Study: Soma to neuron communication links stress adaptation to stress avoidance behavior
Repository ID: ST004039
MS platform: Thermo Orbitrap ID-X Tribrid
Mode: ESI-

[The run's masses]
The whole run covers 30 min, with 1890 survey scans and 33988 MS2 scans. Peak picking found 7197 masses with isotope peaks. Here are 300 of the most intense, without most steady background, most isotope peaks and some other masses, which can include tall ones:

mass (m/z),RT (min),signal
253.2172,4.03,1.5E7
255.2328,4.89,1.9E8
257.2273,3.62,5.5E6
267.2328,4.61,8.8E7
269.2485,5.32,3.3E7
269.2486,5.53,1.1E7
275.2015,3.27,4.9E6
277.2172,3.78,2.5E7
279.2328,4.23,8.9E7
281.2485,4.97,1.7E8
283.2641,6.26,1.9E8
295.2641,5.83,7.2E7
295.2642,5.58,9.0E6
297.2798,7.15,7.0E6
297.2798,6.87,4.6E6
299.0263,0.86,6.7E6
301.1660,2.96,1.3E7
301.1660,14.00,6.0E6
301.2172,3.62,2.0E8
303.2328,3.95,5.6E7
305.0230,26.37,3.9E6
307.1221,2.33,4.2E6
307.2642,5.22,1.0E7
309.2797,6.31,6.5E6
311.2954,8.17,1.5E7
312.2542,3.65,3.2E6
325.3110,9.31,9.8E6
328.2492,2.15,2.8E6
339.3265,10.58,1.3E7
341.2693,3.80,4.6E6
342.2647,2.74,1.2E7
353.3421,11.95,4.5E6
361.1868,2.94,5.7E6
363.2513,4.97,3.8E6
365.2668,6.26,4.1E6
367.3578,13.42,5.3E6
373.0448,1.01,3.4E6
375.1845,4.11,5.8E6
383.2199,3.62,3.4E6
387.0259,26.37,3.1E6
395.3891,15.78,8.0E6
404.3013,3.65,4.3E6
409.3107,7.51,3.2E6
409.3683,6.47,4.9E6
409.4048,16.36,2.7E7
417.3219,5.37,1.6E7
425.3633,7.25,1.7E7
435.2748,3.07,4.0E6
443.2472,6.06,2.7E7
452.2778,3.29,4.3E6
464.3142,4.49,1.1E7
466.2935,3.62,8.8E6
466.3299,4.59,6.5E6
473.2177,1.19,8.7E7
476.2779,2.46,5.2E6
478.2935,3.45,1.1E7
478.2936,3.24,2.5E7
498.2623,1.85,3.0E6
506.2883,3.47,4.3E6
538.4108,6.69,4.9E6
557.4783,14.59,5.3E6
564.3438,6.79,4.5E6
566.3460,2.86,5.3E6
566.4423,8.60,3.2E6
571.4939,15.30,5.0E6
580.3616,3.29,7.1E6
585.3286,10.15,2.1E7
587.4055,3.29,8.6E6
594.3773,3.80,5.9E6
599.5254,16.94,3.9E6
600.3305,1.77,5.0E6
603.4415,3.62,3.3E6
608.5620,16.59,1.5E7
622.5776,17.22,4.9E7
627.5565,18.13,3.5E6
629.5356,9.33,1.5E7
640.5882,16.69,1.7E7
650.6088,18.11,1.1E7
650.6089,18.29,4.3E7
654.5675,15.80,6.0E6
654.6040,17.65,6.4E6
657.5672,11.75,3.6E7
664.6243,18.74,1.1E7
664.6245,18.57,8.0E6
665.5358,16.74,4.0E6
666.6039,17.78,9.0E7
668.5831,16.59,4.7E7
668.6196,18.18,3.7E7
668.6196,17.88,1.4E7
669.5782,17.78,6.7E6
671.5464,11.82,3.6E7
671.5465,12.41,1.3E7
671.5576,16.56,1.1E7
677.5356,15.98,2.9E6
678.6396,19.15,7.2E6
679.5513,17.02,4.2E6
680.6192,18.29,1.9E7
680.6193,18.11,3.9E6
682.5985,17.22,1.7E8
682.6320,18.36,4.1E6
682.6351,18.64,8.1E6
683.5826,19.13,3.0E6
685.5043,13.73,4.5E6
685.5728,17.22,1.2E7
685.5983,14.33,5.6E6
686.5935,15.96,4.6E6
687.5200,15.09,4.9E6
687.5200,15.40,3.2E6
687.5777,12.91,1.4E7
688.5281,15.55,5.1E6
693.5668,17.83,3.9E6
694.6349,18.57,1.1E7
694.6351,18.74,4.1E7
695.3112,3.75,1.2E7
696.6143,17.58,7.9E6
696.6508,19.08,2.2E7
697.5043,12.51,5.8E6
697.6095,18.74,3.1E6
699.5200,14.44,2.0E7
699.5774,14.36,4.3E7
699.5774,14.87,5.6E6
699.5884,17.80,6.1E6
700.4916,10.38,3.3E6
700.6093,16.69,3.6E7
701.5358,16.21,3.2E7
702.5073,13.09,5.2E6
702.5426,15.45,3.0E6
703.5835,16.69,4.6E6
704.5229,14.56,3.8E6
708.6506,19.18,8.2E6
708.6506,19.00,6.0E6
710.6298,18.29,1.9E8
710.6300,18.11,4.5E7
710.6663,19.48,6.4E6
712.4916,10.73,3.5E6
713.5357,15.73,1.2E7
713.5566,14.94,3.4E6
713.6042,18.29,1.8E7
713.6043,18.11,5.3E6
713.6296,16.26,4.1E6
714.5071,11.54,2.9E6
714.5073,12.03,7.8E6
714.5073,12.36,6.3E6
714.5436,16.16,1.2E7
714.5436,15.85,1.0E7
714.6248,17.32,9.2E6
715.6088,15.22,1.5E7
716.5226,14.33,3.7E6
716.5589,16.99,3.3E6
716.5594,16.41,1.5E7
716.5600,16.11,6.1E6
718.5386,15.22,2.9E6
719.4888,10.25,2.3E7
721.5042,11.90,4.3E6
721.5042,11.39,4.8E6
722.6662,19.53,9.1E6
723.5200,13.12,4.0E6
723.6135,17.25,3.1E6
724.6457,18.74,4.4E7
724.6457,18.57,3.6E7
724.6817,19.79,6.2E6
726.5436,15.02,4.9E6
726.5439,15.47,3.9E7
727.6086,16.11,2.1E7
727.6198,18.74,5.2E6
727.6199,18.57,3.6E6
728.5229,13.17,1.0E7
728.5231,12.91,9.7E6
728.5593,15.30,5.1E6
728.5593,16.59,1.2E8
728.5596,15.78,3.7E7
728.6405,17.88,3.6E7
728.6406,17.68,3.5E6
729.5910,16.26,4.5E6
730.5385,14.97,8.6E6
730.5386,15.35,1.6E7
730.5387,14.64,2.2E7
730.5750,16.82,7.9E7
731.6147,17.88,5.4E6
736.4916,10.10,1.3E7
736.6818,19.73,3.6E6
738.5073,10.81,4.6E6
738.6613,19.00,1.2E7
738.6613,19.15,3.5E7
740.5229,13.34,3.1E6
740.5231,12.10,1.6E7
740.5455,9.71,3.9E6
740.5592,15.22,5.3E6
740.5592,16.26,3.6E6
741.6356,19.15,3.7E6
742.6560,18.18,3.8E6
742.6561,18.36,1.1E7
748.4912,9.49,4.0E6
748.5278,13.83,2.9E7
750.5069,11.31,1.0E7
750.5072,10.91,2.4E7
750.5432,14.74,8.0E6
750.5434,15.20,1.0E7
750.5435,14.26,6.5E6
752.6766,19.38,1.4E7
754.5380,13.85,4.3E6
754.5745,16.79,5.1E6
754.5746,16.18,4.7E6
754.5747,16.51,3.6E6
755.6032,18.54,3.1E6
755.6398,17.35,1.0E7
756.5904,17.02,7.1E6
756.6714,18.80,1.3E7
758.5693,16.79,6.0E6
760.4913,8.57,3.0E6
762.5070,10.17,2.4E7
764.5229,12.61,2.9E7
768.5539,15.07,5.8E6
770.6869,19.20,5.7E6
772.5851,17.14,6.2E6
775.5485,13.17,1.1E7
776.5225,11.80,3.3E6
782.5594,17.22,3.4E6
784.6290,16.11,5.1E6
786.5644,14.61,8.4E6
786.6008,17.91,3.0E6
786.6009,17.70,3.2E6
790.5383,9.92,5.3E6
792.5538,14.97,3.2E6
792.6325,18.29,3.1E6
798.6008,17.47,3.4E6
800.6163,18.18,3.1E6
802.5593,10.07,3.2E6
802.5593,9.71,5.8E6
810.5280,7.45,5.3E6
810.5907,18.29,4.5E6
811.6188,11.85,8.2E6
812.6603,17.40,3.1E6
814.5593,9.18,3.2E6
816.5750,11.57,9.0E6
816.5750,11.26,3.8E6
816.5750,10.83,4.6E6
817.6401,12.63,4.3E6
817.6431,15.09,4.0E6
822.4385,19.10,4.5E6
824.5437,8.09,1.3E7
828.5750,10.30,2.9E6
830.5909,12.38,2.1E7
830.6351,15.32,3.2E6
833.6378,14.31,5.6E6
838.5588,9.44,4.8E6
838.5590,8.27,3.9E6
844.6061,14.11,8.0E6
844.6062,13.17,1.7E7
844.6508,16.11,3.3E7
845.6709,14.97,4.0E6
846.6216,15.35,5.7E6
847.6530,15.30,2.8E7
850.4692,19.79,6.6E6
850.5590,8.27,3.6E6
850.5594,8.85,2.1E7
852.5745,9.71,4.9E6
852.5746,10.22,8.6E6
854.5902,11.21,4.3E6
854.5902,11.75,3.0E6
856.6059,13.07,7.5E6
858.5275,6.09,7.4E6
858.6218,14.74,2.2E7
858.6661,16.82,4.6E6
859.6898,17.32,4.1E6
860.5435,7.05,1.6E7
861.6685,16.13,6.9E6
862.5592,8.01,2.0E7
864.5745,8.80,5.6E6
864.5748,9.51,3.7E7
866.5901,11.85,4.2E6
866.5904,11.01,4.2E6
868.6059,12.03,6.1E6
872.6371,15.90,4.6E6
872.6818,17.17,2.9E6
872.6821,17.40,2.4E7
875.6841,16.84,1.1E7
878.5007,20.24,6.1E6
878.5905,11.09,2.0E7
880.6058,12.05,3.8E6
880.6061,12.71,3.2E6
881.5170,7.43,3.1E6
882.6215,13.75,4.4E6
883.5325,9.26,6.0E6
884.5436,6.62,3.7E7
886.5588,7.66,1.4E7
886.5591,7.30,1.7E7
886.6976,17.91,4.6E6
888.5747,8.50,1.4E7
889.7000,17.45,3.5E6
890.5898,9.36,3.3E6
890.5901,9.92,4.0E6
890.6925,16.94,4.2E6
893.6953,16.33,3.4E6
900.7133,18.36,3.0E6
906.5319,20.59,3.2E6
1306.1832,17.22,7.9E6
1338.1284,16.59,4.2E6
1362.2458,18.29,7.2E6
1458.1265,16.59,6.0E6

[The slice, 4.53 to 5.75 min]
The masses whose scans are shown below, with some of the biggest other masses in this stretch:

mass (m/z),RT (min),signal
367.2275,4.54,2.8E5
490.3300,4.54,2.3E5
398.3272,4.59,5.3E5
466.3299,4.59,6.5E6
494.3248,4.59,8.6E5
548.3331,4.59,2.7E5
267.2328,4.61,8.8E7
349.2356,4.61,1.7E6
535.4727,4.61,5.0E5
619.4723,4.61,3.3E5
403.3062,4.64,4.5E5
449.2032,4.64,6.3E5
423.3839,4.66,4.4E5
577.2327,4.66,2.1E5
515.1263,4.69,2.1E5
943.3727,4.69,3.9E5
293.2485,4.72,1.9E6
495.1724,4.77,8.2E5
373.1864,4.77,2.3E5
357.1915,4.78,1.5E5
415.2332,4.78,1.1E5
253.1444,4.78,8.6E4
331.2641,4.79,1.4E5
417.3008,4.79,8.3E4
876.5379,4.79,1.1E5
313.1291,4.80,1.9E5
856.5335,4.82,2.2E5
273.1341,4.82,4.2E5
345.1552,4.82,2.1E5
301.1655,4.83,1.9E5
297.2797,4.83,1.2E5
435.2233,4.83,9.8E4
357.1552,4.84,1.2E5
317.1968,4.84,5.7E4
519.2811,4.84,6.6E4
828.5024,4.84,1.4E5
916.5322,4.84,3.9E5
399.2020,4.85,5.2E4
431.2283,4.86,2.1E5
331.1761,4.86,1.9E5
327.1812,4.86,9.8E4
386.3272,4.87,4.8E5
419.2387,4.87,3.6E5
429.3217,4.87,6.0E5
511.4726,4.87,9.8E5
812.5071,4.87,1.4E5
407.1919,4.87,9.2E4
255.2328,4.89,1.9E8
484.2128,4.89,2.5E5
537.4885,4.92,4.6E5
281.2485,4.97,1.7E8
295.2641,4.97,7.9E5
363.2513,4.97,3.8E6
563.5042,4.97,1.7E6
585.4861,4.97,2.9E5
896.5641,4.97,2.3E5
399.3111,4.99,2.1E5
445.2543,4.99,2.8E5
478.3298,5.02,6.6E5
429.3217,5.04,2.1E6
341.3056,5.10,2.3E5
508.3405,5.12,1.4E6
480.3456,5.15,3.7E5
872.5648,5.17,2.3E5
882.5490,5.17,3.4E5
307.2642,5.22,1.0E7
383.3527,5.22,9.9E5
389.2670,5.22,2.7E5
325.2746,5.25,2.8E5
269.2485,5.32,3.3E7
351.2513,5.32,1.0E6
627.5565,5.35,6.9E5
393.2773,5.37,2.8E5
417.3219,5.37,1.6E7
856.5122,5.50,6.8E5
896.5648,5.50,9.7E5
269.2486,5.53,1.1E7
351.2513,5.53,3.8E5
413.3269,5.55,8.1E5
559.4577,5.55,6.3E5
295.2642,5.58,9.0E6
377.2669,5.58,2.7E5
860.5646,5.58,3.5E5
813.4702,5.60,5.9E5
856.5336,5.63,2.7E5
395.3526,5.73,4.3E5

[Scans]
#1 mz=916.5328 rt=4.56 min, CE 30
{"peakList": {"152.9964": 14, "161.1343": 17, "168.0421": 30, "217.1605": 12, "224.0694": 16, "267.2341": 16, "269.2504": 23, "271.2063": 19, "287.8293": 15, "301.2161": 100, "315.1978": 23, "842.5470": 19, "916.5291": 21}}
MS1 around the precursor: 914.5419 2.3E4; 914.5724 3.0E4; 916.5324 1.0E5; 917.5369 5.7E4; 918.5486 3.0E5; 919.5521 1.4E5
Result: Ion formula probably C48H80NNaO12P-. This ion alone may not settle the call.
Peak formulas, by exact mass:
161.1343 = C12H17-
217.1605 = C15H21O-
271.2063 = C19H27O-
916.5291 = precursor

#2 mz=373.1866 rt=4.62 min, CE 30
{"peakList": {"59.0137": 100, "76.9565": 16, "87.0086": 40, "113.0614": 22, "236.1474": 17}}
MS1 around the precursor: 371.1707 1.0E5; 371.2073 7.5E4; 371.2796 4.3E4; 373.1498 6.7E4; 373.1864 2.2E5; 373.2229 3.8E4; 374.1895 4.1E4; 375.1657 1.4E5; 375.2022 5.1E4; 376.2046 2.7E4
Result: The ion is C18H29O8-. This scan alone may not settle the call.
Peak formulas, by exact mass:
59.0137 = C2H3O2-
87.0086 = C3H3O3-
113.0614 = C6H9O2-

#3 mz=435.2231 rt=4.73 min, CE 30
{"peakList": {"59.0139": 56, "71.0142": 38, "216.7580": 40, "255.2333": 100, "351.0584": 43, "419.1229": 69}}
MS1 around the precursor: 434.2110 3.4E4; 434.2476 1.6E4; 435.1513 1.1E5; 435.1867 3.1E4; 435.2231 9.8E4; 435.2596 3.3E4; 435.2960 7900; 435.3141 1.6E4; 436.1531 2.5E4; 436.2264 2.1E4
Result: Ion formula probably C20H35O10-. This ion alone may not settle the call. The spectrum may be mixed.
Peak formulas, by exact mass:
59.0139 = C2H3O2-
71.0142 = C3H3O2-
255.2333 = C16H31O2-

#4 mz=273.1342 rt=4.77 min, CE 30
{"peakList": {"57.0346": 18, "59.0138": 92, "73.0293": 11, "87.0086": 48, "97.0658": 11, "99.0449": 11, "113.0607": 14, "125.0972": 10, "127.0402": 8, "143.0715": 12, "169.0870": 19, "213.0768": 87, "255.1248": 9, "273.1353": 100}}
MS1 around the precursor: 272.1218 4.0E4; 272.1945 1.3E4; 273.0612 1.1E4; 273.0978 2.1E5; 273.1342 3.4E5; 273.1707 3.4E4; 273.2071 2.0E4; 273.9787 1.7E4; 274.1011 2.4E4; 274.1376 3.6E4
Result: The ion is C13H21O6-.
Peak formulas, by exact mass:
57.0346 = C3H5O-
59.0138 = C2H3O2-
73.0293 = C3H5O2-
87.0086 = C3H3O3-
97.0658 = C6H9O-
99.0449 = C5H7O2-
113.0607 = C6H9O2-
125.0972 = C8H13O-
127.0402 = C6H7O3-
143.0715 = C7H11O3-
169.0870 = C9H13O3-
213.0768 = C10H13O5- (loss of C3H8O)
273.1353 = precursor

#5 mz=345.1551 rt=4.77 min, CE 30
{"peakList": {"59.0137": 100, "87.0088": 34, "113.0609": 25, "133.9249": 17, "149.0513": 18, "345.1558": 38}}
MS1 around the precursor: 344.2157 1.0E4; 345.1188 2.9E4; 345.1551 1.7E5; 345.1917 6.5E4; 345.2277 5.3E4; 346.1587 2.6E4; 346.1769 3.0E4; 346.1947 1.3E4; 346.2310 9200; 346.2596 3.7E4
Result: The ion is C16H25O8-.
Peak formulas, by exact mass:
59.0137 = C2H3O2-
87.0088 = C3H3O3-
113.0609 = C6H9O2-
345.1558 = precursor

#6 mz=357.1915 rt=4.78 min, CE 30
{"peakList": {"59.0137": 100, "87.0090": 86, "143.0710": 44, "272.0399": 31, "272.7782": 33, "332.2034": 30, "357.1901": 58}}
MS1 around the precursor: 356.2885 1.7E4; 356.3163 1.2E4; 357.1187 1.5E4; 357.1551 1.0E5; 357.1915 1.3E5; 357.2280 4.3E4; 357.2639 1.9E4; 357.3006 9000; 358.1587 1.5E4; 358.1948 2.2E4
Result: The ion is C18H29O7-.
Peak formulas, by exact mass:
59.0137 = C2H3O2-
87.0090 = C3H3O3-
143.0710 = C7H11O3-
357.1901 = precursor

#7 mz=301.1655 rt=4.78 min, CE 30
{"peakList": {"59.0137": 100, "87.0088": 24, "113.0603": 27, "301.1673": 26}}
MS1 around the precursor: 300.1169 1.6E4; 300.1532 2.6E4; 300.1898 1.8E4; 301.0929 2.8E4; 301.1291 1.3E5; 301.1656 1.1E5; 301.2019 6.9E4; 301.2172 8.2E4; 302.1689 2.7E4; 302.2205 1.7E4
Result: The ion is C15H25O6-.
Peak formulas, by exact mass:
59.0137 = C2H3O2-
87.0088 = C3H3O3-
113.0603 = C6H9O2-
301.1673 = precursor

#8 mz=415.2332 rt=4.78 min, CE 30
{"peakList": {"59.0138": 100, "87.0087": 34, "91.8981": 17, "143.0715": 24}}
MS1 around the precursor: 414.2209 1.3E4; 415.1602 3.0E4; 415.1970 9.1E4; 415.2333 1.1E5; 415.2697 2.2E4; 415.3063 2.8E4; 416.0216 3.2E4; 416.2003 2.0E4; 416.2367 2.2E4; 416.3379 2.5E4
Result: The ion is C21H35O8-.
Peak formulas, by exact mass:
59.0138 = C2H3O2-
87.0087 = C3H3O3-
143.0715 = C7H11O3-

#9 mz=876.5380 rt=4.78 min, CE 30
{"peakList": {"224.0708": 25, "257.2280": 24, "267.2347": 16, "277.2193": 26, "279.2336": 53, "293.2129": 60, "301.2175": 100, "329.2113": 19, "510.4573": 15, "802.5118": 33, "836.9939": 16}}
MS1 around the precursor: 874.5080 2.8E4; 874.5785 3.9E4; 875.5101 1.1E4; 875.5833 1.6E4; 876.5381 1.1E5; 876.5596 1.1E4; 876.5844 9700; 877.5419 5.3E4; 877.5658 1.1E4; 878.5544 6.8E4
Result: Ion formula probably C48H79NO11P-.
Peak formulas, by exact mass:
224.0708 = C14H10NO2-
257.2280 = C19H29-
279.2336 = C18H31O2-
293.2129 = C18H29O3-
301.2175 = C20H29O2-
329.2113 = C21H29O3-

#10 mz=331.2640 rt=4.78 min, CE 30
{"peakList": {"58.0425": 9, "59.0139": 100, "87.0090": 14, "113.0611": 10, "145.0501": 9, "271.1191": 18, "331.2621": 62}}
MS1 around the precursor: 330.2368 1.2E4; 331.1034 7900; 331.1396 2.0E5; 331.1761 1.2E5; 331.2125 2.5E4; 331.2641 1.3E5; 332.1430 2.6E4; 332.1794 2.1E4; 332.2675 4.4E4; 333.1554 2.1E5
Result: Ranked ion formulas (unconfirmed): C22H35O2- 0.74. If right, neutral C22H36O2, [M-H]-. Assuming C22H35O2-: fragments: 113.0611 C6H9O2-, 59.0139 C2H3O2-. The spectrum may be mixed.

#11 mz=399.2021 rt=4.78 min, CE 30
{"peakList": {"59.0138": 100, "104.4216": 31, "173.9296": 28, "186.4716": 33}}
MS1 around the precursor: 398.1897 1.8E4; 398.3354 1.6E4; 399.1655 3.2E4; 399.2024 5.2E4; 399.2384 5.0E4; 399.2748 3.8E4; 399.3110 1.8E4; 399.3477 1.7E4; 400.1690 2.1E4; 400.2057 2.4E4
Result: Ion formula probably C20H31O8-. This scan alone may not settle the call. The spectrum may be mixed.
Peak formulas, by exact mass:
59.0138 = C2H3O2-

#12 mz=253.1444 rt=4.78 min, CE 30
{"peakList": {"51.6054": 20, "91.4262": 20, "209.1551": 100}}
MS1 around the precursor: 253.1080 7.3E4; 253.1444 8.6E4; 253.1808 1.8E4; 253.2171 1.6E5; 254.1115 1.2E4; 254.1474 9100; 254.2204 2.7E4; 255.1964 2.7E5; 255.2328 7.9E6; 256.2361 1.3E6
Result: Ion C14H21O4-, likely [M-H]- of C14H22O4; structure open. This scan alone may not settle the call. The spectrum may be mixed.
Structure candidates for C14H22O4 [M-H]-, most likely first:
C=C1C(=O)OC(CCCCCCCC)C1C(=O)O (0.23)
4-methyl-2-octyl-5-oxo-2H-furan-3-carboxylic acid, CCCCCCCCC1OC(=O)C(C)=C1C(=O)O (0.04)
something else (0.73)
Peak formulas, by exact mass:
209.1551 = C13H21O2- (loss of CO2)

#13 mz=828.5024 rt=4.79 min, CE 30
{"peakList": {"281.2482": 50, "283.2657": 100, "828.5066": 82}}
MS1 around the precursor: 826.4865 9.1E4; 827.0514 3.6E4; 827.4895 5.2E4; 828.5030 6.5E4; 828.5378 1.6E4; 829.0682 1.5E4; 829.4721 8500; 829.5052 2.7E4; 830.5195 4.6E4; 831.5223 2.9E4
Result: Ion formula probably C43H75NO12P-. This scan alone may not settle the call.

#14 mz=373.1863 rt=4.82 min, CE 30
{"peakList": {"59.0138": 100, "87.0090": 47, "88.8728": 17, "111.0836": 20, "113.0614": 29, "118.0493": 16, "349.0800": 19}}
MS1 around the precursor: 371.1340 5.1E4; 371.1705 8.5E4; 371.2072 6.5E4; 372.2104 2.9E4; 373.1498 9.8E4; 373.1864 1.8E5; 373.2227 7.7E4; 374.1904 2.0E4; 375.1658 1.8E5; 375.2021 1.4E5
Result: The ion is C18H29O8-.
Peak formulas, by exact mass:
59.0138 = C2H3O2-
87.0090 = C3H3O3-
113.0614 = C6H9O2-

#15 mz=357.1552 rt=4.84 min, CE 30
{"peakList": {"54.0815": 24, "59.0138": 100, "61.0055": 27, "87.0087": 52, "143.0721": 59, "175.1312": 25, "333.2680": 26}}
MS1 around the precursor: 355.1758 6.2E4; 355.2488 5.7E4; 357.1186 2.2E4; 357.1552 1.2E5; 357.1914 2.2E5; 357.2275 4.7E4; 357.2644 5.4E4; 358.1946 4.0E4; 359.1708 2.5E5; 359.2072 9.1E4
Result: The ion is C17H25O8-.
Peak formulas, by exact mass:
59.0138 = C2H3O2-
87.0087 = C3H3O3-
143.0721 = C7H11O3-

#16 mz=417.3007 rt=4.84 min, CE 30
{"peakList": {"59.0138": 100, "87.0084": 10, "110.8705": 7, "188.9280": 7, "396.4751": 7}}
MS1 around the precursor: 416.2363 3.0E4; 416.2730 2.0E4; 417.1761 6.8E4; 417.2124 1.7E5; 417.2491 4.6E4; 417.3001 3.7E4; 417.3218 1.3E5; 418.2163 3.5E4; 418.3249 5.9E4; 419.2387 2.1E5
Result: Ion C26H41O4-, likely [M-H]- of C26H42O4; structure open. The spectrum may be mixed.
Peak formulas, by exact mass:
59.0138 = C2H3O2-
87.0084 = C3H3O3-

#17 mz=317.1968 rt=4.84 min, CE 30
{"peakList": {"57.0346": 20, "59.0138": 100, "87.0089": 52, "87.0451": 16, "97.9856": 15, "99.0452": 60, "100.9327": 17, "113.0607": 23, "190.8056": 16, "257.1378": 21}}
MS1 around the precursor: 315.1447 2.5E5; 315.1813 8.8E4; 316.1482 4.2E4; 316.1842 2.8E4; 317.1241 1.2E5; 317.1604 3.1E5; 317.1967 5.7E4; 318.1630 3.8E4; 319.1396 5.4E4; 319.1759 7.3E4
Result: The ion is C16H29O6-.
Peak formulas, by exact mass:
57.0346 = C3H5O-
59.0138 = C2H3O2-
87.0089 = C3H3O3-
87.0451 = C4H7O2-
99.0452 = C5H7O2-
113.0607 = C6H9O2-

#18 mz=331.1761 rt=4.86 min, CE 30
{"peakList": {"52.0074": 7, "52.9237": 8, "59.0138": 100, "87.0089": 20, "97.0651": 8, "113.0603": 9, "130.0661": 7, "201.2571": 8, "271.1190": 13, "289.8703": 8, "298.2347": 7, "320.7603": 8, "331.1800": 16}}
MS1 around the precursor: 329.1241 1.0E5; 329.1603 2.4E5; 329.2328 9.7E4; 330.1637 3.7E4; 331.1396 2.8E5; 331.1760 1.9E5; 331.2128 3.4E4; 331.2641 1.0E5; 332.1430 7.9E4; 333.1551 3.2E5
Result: The ion is C16H27O7-.
Peak formulas, by exact mass:
59.0138 = C2H3O2-
87.0089 = C3H3O3-
97.0651 = C6H9O-
113.0603 = C6H9O2-
271.1190 = C13H19O6- (loss of C3H8O)
331.1800 = precursor

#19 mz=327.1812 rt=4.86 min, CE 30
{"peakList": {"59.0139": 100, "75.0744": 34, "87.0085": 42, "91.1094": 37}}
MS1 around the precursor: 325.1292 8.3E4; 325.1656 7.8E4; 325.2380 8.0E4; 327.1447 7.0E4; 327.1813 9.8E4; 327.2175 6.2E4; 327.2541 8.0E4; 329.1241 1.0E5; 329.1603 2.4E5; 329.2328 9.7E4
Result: The ion is C17H27O6-.
Peak formulas, by exact mass:
59.0139 = C2H3O2-
87.0085 = C3H3O3-

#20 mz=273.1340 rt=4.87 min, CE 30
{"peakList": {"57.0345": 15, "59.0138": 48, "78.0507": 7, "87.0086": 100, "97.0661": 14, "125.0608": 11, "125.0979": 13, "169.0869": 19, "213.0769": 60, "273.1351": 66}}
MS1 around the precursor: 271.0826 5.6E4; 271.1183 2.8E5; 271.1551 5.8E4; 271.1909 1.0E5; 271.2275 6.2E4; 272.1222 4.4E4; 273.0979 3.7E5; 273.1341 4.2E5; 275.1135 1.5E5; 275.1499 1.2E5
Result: The ion is C13H21O6-.
Peak formulas, by exact mass:
57.0345 = C3H5O-
59.0138 = C2H3O2-
87.0086 = C3H3O3-
97.0661 = C6H9O-
125.0608 = C7H9O2-
125.0979 = C8H13O-
169.0869 = C9H13O3-
213.0769 = C10H13O5- (loss of C3H8O)
273.1351 = precursor

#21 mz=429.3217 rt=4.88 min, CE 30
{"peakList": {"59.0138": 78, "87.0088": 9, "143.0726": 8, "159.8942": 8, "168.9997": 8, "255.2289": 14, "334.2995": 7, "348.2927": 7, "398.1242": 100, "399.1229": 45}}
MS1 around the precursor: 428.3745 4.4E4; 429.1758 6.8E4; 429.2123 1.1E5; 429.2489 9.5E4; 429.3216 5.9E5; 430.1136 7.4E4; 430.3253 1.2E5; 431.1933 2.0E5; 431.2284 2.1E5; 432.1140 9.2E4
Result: The ion is C24H45O6-. This scan alone may not settle the call. Some main peaks are unassigned, so the spectrum may be mixed.

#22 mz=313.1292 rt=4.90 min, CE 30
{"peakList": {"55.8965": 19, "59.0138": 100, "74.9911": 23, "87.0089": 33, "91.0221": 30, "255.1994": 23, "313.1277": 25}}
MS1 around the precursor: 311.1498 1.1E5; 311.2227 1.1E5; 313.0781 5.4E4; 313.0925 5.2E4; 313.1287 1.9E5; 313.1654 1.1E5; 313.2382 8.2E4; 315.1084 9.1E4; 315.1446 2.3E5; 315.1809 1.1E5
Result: Ion formula probably C15H21O7-. This scan alone may not settle the call. The spectrum may be mixed.
Peak formulas, by exact mass:
59.0138 = C2H3O2-
87.0089 = C3H3O3-
313.1277 = precursor

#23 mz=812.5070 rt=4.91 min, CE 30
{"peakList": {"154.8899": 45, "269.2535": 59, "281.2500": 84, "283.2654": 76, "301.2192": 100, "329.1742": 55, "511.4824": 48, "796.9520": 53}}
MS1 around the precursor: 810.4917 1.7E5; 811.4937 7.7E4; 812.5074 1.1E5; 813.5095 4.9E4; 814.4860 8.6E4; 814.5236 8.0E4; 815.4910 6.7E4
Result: Ion formula probably C43H75NO11P-. This scan alone may not settle the call.

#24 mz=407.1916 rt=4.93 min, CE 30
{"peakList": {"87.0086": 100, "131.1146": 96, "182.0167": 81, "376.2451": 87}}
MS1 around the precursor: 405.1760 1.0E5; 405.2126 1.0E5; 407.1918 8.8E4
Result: Ion formula probably C18H31O10-. Some main peaks are unassigned, so the spectrum may be mixed.

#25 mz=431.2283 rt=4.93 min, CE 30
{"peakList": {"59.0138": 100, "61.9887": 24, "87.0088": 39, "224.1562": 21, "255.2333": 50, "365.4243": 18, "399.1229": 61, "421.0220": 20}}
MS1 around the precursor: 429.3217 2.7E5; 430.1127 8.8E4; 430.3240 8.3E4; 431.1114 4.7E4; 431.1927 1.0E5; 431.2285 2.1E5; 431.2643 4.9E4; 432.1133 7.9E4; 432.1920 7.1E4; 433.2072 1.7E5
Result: The ion is C21H35O9-. This scan alone may not settle the call.
Peak formulas, by exact mass:
59.0138 = C2H3O2-
87.0088 = C3H3O3-
224.1562 = C17H20-•
255.2333 = C16H31O2-

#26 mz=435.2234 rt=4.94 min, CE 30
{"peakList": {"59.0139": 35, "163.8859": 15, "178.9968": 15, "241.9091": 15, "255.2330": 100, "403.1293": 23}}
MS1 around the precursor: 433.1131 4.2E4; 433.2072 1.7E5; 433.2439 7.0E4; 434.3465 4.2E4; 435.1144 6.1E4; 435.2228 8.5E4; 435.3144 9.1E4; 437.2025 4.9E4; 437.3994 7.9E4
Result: Ion formula probably C20H35O10-. This ion alone may not settle the call. The spectrum may be mixed.
Peak formulas, by exact mass:
59.0139 = C2H3O2-
255.2330 = C16H31O2-

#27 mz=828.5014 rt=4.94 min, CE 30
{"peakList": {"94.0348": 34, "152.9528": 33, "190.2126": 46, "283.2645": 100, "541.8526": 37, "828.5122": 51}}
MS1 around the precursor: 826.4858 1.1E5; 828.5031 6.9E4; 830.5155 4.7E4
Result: The ion is C43H75NO12P-. This scan alone may not settle the call.

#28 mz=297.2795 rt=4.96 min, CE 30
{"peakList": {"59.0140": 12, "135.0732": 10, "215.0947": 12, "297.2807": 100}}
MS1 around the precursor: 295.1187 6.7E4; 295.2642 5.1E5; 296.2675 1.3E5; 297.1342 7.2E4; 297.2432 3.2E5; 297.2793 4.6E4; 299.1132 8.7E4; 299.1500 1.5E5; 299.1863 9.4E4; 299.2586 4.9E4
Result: Ion formula probably C19H37O2-. This scan alone may not settle the call. The spectrum may be mixed.

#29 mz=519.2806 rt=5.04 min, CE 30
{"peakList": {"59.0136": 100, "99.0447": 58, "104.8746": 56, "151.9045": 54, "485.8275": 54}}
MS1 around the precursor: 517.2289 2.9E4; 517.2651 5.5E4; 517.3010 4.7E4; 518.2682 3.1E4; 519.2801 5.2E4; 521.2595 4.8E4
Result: Ion formula probably C25H43O11-. This ion alone may not settle the call. Some main peaks are unassigned, so the spectrum may be mixed.

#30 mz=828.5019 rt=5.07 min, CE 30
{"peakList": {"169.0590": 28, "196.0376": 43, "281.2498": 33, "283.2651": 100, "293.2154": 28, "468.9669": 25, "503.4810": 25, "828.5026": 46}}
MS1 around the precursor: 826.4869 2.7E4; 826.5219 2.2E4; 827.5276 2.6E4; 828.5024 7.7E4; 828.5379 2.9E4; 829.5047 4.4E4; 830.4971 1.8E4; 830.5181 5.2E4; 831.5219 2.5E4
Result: The ion is C43H75NO12P-. This scan alone may not settle the call.
Peak formulas, by exact mass:
196.0376 = C5H11NO5P-
283.2651 = C18H35O2-
293.2154 = C21H27N-•
828.5026 = precursor

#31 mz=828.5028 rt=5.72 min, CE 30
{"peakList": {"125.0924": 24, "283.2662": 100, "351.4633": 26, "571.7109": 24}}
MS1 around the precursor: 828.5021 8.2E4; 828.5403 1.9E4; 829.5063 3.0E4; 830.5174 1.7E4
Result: Ion formula probably C43H75NO12P-. This ion alone may not settle the call.

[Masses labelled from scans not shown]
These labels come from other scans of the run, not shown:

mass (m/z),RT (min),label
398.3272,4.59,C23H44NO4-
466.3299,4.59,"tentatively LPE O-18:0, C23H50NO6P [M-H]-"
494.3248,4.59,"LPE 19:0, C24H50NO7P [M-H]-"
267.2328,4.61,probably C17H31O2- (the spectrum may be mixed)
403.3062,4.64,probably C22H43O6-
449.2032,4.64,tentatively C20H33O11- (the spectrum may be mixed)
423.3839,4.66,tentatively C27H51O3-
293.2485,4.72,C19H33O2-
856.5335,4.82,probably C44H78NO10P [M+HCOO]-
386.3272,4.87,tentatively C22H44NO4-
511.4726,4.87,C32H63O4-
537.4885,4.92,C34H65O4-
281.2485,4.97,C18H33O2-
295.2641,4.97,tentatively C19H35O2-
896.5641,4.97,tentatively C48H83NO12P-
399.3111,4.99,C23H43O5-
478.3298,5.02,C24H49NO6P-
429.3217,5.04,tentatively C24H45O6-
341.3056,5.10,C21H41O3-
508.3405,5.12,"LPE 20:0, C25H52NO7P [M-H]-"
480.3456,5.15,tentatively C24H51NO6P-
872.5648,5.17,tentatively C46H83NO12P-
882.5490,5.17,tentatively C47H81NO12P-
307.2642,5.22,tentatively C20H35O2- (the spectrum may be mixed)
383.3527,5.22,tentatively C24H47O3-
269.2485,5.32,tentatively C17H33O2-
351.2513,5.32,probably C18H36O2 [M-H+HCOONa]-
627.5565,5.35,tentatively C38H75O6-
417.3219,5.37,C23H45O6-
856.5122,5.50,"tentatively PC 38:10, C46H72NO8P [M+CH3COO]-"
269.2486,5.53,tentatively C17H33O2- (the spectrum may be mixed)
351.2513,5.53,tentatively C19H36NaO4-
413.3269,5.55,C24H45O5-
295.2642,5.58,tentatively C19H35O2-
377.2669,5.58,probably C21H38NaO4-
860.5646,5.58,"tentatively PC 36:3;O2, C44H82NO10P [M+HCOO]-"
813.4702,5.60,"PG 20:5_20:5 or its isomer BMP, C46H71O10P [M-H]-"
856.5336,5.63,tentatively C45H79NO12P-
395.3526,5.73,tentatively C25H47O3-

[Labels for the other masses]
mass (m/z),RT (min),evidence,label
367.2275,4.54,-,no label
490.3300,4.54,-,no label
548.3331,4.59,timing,probably [M-H+CH3COONa]- of the molecule that gives 466.3299 (tentatively LPE O-18:0)
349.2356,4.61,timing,probably [M-H+CH3COONa]- of the molecule that gives 267.2328 (C17H32O2)
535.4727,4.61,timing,probably [2M-H]- of the molecule that gives 267.2328 (C17H32O2)
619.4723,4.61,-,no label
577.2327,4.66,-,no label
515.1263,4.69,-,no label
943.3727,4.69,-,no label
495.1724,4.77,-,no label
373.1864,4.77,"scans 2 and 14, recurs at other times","probably C18H29O8- (perhaps background, or a peak's tail)"
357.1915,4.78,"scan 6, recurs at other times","C18H29O7- (perhaps background, or a peak's tail)"
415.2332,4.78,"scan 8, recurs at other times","C21H35O8- (perhaps background, or a peak's tail)"
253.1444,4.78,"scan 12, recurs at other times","probably C14H22O4 [M-H]- (the spectrum may be mixed) (perhaps background, or a peak's tail)"
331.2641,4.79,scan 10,no label
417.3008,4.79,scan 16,probably C26H42O4 [M-H]- (the spectrum may be mixed)
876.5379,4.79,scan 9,tentatively C48H79NO11P-
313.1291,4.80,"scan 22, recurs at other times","tentatively C15H21O7- (the spectrum may be mixed) (perhaps background, or a peak's tail)"
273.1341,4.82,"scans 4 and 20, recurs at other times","C13H21O6- (perhaps background, or a peak's tail)"
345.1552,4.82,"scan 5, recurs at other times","C16H25O8- (perhaps background, or a peak's tail)"
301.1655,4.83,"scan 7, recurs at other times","C15H25O6- (perhaps background, or a peak's tail)"
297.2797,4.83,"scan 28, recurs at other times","tentatively C19H37O2- (the spectrum may be mixed) (perhaps background, or a peak's tail)"
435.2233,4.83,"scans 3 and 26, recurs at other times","tentatively C20H35O10- (the spectrum may be mixed) (perhaps background, or a peak's tail)"
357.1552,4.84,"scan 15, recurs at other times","C17H25O8- (perhaps background, or a peak's tail)"
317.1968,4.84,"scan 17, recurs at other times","C16H29O6- (perhaps background, or a peak's tail)"
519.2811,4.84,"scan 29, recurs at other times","tentatively C25H43O11- (the spectrum may be mixed) (perhaps background, or a peak's tail)"
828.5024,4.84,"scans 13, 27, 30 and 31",tentatively C43H75NO12P-
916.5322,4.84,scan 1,tentatively C48H80NNaO12P-
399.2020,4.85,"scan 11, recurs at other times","tentatively C20H31O8- (the spectrum may be mixed) (perhaps background, or a peak's tail)"
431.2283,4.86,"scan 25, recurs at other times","probably C21H35O9- (perhaps background, or a peak's tail)"
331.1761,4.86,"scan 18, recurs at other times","C16H27O7- (perhaps background, or a peak's tail)"
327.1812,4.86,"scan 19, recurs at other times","C17H27O6- (perhaps background, or a peak's tail)"
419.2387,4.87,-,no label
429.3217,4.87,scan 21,probably C24H45O6- (the spectrum may be mixed)
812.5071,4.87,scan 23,tentatively C43H75NO11P-
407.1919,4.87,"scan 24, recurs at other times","tentatively C18H31O10- (the spectrum may be mixed) (perhaps background, or a peak's tail)"
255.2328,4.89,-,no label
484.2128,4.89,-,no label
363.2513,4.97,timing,probably [M-H+CH3COONa]- of the molecule that gives 281.2485 (C18H34O2)
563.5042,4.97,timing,probably [2M-H]- of the molecule that gives 281.2485 (C18H34O2)
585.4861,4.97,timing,probably [2M+Na-2H]- of the molecule that gives 281.2485 (C18H34O2)
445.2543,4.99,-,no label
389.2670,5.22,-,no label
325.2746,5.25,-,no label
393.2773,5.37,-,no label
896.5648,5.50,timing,probably [M-H+CH3COONa]- of the molecule that gives 860.5646 (tentatively PC 36:3;O2)
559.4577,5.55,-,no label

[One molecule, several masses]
- At 4.59 min, 2 masses probably come from one molecule, tentatively LPE O-18:0 (C23H50NO6P): 466.3299 [M-H]- and 548.3331 [M-H+CH3COONa]-.
- At 4.61 min, 3 masses probably come from one molecule, C17H32O2: 267.2328 [M-H]-, 349.2356 [M-H+CH3COONa]- and 535.4727 [2M-H]-.
- At 4.97 min, 4 masses probably come from one molecule, C18H34O2: 281.2485 [M-H]-, 363.2513 [M-H+CH3COONa]-, 563.5042 [2M-H]- and 585.4861 [2M+Na-2H]-.
- At 5.58 min, 2 masses probably come from one molecule, tentatively PC 36:3;O2 (C44H82NO10P): 860.5646 [M+HCOO]- and 896.5648 [M-H+CH3COONa]-.